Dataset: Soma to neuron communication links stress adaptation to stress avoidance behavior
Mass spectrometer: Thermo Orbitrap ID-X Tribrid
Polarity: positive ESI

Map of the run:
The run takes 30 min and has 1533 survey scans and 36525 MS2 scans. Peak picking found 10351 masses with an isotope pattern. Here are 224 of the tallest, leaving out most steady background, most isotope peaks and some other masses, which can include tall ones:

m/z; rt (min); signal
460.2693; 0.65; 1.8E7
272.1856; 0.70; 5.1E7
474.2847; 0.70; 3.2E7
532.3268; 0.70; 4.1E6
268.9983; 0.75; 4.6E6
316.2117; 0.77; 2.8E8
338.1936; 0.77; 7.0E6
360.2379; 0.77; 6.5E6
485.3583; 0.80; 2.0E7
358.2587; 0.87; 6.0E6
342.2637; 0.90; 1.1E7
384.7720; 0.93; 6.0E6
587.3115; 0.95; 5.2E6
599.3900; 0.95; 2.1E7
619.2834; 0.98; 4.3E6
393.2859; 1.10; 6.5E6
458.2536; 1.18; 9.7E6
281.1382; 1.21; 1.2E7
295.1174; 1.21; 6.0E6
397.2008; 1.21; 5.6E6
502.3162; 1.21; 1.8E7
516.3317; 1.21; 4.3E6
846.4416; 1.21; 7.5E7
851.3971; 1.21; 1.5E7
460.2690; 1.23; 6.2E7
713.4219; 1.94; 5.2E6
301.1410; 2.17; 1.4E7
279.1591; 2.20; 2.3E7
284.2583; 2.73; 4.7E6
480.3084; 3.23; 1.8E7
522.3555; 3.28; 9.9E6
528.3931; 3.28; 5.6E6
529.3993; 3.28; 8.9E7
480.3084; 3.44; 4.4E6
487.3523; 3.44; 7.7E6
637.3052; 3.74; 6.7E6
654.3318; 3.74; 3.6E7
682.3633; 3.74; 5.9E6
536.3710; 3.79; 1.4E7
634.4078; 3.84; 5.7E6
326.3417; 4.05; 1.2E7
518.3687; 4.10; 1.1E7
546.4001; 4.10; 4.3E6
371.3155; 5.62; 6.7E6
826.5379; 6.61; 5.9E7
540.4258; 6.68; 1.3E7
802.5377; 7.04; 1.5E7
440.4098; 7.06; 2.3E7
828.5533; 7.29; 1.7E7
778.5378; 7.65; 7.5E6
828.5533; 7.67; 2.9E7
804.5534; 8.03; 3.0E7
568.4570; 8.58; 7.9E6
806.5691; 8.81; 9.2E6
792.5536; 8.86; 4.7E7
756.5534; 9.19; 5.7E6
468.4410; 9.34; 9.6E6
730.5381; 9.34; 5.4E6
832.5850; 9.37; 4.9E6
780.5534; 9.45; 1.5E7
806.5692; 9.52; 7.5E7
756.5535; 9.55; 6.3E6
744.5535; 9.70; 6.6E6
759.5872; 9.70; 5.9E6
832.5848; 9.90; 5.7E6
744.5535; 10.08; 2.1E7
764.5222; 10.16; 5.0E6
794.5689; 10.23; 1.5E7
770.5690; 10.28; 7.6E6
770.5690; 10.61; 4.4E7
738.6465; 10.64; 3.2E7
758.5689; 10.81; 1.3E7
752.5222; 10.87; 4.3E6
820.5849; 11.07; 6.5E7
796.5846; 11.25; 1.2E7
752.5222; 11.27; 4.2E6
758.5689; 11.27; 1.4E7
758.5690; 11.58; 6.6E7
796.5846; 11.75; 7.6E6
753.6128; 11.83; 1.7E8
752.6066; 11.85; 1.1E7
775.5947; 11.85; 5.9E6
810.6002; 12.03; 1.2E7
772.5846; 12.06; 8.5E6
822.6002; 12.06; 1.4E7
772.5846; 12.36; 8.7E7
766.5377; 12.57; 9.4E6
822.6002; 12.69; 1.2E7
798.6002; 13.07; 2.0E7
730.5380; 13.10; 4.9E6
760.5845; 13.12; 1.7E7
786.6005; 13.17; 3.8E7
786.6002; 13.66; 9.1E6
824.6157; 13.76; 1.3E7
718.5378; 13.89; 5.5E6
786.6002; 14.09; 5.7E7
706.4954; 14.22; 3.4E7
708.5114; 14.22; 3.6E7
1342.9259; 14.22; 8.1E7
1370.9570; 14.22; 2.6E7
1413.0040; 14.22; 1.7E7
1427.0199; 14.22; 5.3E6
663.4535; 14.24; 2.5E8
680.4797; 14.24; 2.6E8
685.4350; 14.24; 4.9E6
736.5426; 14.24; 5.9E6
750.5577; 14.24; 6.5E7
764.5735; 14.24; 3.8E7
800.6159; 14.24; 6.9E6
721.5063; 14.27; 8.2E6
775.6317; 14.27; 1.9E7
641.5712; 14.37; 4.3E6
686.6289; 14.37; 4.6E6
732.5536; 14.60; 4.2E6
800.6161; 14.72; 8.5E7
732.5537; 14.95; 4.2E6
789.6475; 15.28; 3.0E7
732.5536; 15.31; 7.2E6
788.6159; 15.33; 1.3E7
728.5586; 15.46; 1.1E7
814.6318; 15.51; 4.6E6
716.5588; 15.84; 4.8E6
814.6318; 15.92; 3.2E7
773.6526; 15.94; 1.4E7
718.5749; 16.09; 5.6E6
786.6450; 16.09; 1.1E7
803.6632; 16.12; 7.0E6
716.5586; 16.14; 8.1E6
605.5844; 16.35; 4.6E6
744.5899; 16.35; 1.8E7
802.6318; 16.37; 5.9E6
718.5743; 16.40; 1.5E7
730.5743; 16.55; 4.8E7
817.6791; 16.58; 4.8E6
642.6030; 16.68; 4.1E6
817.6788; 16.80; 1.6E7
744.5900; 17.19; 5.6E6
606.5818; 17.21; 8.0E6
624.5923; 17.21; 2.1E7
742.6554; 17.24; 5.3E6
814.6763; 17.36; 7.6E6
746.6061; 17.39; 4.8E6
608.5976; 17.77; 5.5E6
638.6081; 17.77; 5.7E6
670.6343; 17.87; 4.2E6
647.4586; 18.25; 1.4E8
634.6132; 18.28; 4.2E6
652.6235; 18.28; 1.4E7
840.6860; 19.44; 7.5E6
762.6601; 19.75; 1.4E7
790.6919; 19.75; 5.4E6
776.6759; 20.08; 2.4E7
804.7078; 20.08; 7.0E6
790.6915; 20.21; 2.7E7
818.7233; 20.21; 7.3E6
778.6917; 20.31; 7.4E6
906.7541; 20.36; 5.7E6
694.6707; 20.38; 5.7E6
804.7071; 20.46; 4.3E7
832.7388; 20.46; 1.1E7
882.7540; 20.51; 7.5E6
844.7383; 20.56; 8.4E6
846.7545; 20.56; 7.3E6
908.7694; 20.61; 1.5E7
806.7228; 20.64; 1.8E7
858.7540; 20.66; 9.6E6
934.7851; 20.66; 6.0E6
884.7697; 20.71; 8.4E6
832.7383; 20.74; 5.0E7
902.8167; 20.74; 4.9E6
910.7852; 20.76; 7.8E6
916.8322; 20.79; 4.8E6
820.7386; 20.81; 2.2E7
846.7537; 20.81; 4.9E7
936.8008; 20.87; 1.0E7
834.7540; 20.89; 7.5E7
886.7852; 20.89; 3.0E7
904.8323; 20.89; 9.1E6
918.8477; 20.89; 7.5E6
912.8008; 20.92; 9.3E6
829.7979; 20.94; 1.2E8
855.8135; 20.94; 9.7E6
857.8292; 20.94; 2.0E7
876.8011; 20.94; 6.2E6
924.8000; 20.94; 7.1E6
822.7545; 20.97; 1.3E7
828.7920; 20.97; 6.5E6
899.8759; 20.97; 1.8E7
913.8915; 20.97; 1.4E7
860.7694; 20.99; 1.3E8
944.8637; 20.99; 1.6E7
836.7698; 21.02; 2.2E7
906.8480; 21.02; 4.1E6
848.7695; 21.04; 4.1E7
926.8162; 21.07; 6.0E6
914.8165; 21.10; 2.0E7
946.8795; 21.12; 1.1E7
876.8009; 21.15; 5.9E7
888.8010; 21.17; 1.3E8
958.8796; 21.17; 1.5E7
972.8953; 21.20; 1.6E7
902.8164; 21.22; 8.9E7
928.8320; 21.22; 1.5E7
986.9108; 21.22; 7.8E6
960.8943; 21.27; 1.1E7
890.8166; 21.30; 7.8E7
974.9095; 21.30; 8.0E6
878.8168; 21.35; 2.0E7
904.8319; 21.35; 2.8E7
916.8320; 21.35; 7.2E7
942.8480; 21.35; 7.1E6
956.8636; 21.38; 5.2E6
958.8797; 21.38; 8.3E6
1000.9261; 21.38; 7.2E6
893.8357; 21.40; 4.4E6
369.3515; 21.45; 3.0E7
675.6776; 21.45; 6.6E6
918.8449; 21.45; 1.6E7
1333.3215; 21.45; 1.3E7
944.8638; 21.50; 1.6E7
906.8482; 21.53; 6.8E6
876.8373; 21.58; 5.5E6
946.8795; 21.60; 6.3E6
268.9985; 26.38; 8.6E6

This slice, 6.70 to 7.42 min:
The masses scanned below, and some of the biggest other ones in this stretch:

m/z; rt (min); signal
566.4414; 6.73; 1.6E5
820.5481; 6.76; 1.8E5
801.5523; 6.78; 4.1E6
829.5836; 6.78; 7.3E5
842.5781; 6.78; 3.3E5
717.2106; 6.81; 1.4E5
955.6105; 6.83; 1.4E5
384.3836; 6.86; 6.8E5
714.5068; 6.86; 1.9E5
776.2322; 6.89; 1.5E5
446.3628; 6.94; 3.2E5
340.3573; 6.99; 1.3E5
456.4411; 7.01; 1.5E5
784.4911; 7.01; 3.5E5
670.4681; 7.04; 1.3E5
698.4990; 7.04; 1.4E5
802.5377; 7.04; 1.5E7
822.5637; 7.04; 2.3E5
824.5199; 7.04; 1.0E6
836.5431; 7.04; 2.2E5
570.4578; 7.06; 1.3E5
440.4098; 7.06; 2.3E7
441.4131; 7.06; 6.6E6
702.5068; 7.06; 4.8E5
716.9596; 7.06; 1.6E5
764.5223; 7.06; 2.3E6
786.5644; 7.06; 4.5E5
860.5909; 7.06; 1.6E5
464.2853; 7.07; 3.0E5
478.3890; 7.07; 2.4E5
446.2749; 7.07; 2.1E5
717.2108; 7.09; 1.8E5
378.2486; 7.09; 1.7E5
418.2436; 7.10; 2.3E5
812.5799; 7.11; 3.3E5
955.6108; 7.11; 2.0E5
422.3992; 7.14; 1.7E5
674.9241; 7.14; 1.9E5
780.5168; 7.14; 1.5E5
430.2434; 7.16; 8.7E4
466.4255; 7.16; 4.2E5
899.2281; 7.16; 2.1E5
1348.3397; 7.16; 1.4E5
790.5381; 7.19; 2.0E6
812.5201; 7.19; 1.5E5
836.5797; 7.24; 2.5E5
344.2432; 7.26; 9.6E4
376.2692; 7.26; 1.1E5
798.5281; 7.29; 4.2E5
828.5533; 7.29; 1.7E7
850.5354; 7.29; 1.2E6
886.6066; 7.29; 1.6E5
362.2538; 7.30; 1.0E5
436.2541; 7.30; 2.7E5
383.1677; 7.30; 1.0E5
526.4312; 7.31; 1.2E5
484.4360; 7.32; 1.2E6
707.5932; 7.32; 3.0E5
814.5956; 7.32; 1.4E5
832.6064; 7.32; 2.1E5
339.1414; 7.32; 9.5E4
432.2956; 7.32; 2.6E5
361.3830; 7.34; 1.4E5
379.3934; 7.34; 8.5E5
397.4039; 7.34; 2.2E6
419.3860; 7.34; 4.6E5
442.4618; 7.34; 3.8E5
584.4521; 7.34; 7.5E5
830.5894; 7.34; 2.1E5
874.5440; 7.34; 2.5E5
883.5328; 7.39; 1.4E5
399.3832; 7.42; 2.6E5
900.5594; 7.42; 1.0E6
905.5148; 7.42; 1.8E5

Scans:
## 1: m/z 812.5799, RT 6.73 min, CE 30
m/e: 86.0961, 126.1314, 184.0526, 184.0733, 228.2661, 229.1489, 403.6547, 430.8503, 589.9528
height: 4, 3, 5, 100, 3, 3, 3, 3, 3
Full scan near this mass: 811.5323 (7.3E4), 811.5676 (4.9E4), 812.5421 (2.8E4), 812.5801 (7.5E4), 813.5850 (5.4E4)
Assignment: Tentative composition C45H83NO9P+.
Fragment ions: 184.0733 = C5H15NO4P+; 86.0961 = C5H12N+

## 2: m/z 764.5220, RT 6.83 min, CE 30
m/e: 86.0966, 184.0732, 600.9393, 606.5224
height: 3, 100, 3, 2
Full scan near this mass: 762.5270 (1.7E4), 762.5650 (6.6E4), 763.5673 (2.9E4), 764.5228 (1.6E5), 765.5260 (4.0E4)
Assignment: Ion formula C43H75NO8P+; adduct and structure open. Likely class: Glycerophospholipids.
Fragment ions: 184.0732 = C5H15NO4P+

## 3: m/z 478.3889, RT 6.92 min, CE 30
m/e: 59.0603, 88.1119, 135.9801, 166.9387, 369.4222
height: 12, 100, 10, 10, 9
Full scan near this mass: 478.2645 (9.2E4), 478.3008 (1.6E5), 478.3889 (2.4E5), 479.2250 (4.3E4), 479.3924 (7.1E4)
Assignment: Ion formula C29H52NO4+; adduct and structure open. Likely class: Steroids and steroid derivatives.
Fragment ions: 88.1119 = C5H14N+

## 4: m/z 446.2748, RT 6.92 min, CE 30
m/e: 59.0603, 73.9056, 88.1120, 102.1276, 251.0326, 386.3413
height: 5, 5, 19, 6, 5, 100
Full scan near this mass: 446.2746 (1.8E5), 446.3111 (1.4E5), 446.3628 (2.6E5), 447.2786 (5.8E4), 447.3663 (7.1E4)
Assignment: Small ions: 102.1276 C6H16N+, 88.1120 C5H14N+. The spectrum may be mixed.

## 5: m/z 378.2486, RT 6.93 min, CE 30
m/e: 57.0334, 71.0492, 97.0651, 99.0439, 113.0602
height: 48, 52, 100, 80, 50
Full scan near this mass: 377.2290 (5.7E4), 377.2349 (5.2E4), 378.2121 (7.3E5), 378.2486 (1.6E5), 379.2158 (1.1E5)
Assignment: Ion formula C18H36NO7+; adduct and structure open.
Fragment ions: 113.0602 = C6H9O2+; 99.0439 = C5H7O2+; 97.0651 = C6H9O+; 71.0492 = C4H7O+; 57.0334 = C3H5O+

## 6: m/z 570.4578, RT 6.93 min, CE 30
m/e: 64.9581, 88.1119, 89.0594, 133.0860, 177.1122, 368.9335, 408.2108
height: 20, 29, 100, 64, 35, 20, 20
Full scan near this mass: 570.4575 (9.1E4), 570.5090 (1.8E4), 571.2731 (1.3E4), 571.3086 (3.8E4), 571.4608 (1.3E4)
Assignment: Ion formula C29H64NO9+; adduct and structure open. Likely class: Organooxygen compounds.
Fragment ions: 177.1122 = C8H17O4+; 133.0860 = C6H13O3+; 89.0594 = C4H9O2+

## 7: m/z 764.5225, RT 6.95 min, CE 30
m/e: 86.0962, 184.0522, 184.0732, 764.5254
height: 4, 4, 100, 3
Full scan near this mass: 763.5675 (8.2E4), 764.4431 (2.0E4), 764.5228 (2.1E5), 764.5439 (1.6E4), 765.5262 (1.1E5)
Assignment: Ion formula C43H75NO8P+; adduct and structure open. Likely class: Glycerophospholipids.
Fragment ions: 764.5254 = C43H75NO8P+ precursor; 184.0732 = C5H15NO4P+; 86.0962 = C5H12N+

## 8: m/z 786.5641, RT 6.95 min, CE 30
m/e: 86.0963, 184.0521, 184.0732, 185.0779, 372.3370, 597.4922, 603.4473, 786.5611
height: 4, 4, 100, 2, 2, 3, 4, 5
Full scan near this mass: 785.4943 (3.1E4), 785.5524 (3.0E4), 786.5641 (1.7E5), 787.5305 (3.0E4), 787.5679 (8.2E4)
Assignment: Tentative composition C43H81NO9P+.
Fragment ions: 786.5611 = C43H81NO9P+ precursor; 184.0732 = C5H15NO4P+

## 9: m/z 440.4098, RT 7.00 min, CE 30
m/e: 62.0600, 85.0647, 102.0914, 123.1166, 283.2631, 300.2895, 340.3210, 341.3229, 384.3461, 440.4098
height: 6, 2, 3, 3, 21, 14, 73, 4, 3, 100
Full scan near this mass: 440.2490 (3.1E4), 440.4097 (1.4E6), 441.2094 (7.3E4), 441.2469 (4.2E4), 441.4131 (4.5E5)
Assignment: Ion C27H54NO3+, likely [M+H]+ of C27H53NO3; structure open. Likely class: Fatty Acyls.
Possible structures for C27H53NO3 [M+H]+ (probability): CCCCCCCCCCCCCCCC(=O)OCCN1C(C)(C)CC(O)CC1(C)C (in silico) 0.20; none of these 0.80
Fragment ions: 440.4098 = C27H54NO3+ precursor; 340.3210 = C21H42NO2+; 300.2895 = C18H38NO2+; 283.2631 = C18H35O2+; 62.0600 = C2H8NO+

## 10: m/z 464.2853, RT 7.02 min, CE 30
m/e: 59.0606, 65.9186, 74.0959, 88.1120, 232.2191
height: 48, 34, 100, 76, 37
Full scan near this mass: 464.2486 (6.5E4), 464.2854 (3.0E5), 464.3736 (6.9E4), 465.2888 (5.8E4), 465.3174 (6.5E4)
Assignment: Ion formula C22H42NO9+; adduct and structure open. Another ion of the same compound would help confirm this.
Fragment ions: 232.2191 = C17H28+•; 88.1120 = C5H14N+; 74.0959 = C4H12N+

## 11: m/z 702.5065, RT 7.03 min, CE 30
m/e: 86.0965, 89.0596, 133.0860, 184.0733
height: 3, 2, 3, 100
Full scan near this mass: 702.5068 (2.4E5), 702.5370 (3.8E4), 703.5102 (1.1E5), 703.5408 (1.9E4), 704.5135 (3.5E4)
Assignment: Level 3: PC 30:2 | C38H72NO8P | [M+H]+. Only the total of carbons and double bonds is known.
Fragment ions: 184.0733 = C5H15NO4P+

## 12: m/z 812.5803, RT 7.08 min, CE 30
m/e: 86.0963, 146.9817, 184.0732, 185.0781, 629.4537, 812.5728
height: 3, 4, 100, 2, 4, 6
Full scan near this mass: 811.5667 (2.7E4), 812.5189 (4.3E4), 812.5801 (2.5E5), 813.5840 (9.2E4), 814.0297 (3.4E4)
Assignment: Tentative composition C45H83NO9P+.
Fragment ions: 812.5728 = C45H83NO9P+ precursor; 629.4537 = C35H66O7P+; 184.0732 = C5H15NO4P+

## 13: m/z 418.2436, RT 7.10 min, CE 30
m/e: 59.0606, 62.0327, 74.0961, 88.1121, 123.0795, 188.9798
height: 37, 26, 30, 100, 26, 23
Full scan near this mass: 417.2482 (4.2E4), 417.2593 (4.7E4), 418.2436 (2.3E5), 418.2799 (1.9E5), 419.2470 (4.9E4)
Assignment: Small ions: 88.1121 C5H14N+, 74.0961 C4H12N+, 59.0606 C2H7N2+. The spectrum may be mixed.

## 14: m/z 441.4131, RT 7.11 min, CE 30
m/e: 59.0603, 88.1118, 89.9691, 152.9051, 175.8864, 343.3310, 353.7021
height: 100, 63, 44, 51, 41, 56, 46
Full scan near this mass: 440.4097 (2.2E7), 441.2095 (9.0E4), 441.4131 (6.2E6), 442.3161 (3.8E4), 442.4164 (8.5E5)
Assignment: Tentative composition C27H54NO3+. The selected precursor is its M+1 isotope peak.

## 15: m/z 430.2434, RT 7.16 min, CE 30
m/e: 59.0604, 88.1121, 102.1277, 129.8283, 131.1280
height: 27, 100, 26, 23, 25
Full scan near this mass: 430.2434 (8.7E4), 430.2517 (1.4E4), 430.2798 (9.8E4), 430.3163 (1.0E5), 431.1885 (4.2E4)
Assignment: Small ions: 102.1277 C6H16N+, 88.1121 C5H14N+, 59.0604 C2H7N2+. The spectrum may be mixed.

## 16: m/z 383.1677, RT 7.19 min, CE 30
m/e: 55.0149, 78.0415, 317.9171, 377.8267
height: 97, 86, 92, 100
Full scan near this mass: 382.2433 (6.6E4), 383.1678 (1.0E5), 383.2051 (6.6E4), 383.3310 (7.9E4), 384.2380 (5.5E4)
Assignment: Ion formula C17H28NaO8+; adduct and structure open. Another ion of the same compound would help confirm this. The spectrum may be mixed.

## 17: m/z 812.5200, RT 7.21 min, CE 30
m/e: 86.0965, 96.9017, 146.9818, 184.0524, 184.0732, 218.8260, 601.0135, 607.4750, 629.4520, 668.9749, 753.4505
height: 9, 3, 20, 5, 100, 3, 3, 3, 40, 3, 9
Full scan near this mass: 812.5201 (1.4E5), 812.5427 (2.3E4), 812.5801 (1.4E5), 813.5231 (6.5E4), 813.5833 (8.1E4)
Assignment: Ion formula C45H76NNaO8P+; adduct and structure open. Likely class: Glycerophospholipids.
Fragment ions: 146.9818 = C2H5NaO4P+; 86.0965 = C5H12N+

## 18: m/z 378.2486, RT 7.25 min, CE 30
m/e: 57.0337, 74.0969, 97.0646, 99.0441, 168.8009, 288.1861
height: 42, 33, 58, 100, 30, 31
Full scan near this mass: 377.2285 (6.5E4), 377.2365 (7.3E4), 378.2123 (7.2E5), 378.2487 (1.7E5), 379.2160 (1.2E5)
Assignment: Tentative composition C18H36NO7+. The spectrum may be mixed.
Fragment ions: 99.0441 = C5H7O2+; 97.0646 = C6H9O+; 74.0969 = C4H12N+; 57.0337 = C3H5O+

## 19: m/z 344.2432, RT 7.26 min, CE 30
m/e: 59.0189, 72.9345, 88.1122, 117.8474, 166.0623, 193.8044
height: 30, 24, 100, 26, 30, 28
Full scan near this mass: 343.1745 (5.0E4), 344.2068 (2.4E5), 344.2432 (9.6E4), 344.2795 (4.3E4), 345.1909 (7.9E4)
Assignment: Tentative composition C18H34NO5+. This scan alone may not settle the call. The spectrum may be mixed.
Fragment ions: 166.0623 = C9H10O3+•; 88.1122 = C5H14N+

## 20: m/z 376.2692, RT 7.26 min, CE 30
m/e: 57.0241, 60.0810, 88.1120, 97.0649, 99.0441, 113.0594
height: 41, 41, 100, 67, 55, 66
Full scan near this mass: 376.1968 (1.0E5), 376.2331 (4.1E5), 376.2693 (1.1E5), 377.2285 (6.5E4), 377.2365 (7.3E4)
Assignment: Tentative composition C19H38NO6+. The spectrum may be mixed.
Fragment ions: 113.0594 = C6H9O2+; 99.0441 = C5H7O2+; 97.0649 = C6H9O+; 88.1120 = C5H14N+; 60.0810 = C3H10N+

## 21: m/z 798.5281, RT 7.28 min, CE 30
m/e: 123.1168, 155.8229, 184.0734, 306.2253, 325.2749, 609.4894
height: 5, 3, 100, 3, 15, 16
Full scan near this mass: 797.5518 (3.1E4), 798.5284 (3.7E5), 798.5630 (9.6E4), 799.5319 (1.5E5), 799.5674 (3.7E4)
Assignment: Ion formula C43H77NO10P+; adduct and structure open. Likely class: Glycerophospholipids.
Fragment ions: 325.2749 = C23H35N+•; 184.0734 = C5H15NO4P+; 123.1168 = C9H15+

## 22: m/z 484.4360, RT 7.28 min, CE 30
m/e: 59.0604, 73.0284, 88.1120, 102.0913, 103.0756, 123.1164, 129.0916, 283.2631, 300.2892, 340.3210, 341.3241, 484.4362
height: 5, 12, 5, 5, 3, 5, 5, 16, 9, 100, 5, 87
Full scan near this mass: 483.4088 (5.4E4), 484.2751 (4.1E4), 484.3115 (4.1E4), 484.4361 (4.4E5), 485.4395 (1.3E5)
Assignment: Ion formula C29H58NO4+; adduct and structure open. Likely class: Fatty Acyls.
Fragment ions: 484.4362 = C29H58NO4+ precursor; 340.3210 = C21H42NO2+; 300.2892 = C18H38NO2+; 283.2631 = C18H35O2+; 129.0916 = C7H13O2+; 123.1164 = C9H15+; 102.0913 = C5H12NO+; 88.1120 = C5H14N+; 73.0284 = C3H5O2+

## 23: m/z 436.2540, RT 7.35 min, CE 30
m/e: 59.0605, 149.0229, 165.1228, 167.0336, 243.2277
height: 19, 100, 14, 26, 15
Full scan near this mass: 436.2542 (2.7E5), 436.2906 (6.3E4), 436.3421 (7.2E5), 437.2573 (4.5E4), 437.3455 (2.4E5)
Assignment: Small ions: 165.1228 C6H17N2O3+, 149.0229 C8H5O3+, 59.0605 C2H7N2+. The spectrum may be mixed.

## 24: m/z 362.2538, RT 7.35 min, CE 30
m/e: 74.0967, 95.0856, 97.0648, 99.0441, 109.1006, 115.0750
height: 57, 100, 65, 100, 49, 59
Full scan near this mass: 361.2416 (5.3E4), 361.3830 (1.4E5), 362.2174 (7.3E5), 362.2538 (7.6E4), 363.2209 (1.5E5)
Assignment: Tentative composition C18H36NO6+. This scan alone may not settle the call. The spectrum may be mixed.
Fragment ions: 115.0750 = C6H11O2+; 109.1006 = C8H13+; 99.0441 = C5H7O2+; 97.0648 = C6H9O+; 95.0856 = C7H11+; 74.0967 = C4H12N+

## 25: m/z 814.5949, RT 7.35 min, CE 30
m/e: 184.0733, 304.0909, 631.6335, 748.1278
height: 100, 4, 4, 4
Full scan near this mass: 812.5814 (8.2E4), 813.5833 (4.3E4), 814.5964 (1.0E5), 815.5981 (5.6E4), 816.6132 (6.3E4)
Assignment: Likely the lipid PS 39:1 (C45H86NO10P, [M+H-H2O]+).
Fragment ions: 184.0733 = C5H15NO4P+

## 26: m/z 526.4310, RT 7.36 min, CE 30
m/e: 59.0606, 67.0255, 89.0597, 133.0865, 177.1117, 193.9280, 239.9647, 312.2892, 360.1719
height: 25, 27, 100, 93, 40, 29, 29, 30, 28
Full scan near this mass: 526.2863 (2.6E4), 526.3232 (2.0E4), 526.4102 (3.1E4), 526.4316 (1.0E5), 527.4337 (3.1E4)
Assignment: Tentative composition C27H60NO8+. The spectrum may be mixed.

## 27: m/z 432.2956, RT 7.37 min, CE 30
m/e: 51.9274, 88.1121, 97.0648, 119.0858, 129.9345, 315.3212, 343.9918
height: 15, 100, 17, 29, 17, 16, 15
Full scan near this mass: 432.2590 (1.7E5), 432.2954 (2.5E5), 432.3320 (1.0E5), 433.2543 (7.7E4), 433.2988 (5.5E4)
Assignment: Tentative composition C22H42NO7+. This scan alone may not settle the call. The spectrum may be mixed.
Fragment ions: 119.0858 = C9H11+; 97.0648 = C6H9O+; 88.1121 = C5H14N+

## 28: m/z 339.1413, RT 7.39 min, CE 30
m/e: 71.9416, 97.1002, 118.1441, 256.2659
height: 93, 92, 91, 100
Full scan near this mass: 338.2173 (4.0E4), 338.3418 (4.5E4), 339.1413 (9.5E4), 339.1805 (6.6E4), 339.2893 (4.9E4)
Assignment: Ion formula C15H24NaO7+; adduct and structure open. Another ion of the same compound would help confirm this. Some main peaks are unassigned, so the spectrum may be mixed. The spectrum may be mixed.

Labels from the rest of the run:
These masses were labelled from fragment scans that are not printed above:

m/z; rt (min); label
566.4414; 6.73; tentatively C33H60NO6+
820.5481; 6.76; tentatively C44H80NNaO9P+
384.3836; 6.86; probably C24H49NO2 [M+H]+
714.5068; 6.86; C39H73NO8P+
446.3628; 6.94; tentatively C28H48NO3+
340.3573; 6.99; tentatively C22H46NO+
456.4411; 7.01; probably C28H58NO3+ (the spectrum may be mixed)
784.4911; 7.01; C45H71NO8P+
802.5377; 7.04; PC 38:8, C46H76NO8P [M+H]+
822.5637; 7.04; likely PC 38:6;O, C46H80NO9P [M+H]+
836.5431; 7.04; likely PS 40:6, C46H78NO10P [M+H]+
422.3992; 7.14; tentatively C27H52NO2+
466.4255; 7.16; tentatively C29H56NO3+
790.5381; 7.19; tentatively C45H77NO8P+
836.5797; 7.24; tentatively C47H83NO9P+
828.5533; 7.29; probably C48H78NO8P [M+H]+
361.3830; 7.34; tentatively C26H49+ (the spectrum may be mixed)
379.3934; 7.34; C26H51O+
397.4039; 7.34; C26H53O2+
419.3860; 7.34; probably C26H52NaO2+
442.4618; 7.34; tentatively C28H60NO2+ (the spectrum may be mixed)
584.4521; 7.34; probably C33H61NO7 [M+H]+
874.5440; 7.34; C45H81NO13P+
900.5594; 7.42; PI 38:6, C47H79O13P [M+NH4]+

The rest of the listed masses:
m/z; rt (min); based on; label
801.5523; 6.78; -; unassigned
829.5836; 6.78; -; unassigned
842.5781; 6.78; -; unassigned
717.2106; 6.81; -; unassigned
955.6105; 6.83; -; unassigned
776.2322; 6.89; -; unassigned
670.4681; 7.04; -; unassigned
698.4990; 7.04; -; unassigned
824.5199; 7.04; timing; probably [M+Na]+ of the molecule that gives 802.5377 (PC 38:8)
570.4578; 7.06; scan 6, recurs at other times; C29H64NO9+ (perhaps background, or a peak's tail)
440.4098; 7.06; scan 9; probably C27H53NO3 [M+H]+
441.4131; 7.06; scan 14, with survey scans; probably an isotope peak of 440.4098
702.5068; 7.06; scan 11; PC 30:2, C38H72NO8P [M+H]+
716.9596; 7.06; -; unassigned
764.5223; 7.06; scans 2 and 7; C43H75NO8P+
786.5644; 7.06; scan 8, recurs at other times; tentatively C43H81NO9P+ (perhaps background, or a peak's tail)
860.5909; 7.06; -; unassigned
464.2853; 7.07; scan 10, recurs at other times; probably C22H42NO9+ (perhaps background, or a peak's tail)
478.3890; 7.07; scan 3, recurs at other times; C29H52NO4+ (perhaps background, or a peak's tail)
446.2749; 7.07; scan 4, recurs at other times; unassigned (perhaps background, or a peak's tail)
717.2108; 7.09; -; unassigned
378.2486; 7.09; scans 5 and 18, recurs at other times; C18H36NO7+ (perhaps background, or a peak's tail)
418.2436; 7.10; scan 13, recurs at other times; unassigned (perhaps background, or a peak's tail)
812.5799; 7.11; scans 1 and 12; tentatively C45H83NO9P+
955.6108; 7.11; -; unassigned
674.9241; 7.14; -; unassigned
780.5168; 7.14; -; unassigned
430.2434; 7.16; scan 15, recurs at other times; unassigned (perhaps background, or a peak's tail)
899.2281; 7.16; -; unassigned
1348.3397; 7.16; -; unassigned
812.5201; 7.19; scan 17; C45H76NNaO8P+
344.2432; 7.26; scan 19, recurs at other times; tentatively C18H34NO5+ (the spectrum may be mixed) (perhaps background, or a peak's tail)
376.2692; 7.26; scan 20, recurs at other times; tentatively C19H38NO6+ (the spectrum may be mixed) (perhaps background, or a peak's tail)
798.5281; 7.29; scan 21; C43H77NO10P+
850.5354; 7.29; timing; probably [M+Na]+ of the molecule that gives 828.5533 (C48H78NO8P)
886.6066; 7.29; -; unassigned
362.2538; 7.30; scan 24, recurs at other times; tentatively C18H36NO6+ (the spectrum may be mixed) (perhaps background, or a peak's tail)
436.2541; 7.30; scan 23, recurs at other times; unassigned (perhaps background, or a peak's tail)
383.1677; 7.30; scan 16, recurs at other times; probably C17H28NaO8+ (the spectrum may be mixed) (perhaps background, or a peak's tail)
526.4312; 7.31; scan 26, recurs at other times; tentatively C27H60NO8+ (the spectrum may be mixed) (perhaps background, or a peak's tail)
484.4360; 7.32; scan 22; C29H58NO4+
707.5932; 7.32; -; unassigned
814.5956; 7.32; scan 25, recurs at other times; likely PS 39:1, C45H86NO10P [M+H-H2O]+ (perhaps background, or a peak's tail)
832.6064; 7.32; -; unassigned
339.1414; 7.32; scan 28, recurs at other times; probably C15H24NaO7+ (the spectrum may be mixed) (perhaps background, or a peak's tail)
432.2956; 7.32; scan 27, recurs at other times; tentatively C22H42NO7+ (the spectrum may be mixed) (perhaps background, or a peak's tail)
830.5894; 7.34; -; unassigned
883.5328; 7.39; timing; probably [M+H]+ of the molecule that gives 900.5594 (PI 38:6)
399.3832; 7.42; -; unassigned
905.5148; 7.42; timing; probably [M+Na]+ of the molecule that gives 900.5594 (PI 38:6)

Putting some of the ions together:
- At 7.04 min, 2 masses probably come from one molecule, PC 38:8 (C46H76NO8P): 802.5377 [M+H]+ and 824.5199 [M+Na]+.
- At 7.29 min, 2 masses probably come from one molecule, C48H78NO8P: 828.5533 [M+H]+ and 850.5354 [M+Na]+.
- At 7.42 min, 3 masses probably come from one molecule, PI 38:6 (C47H79O13P): 900.5594 [M+NH4]+, 883.5328 [M+H]+ and 905.5148 [M+Na]+.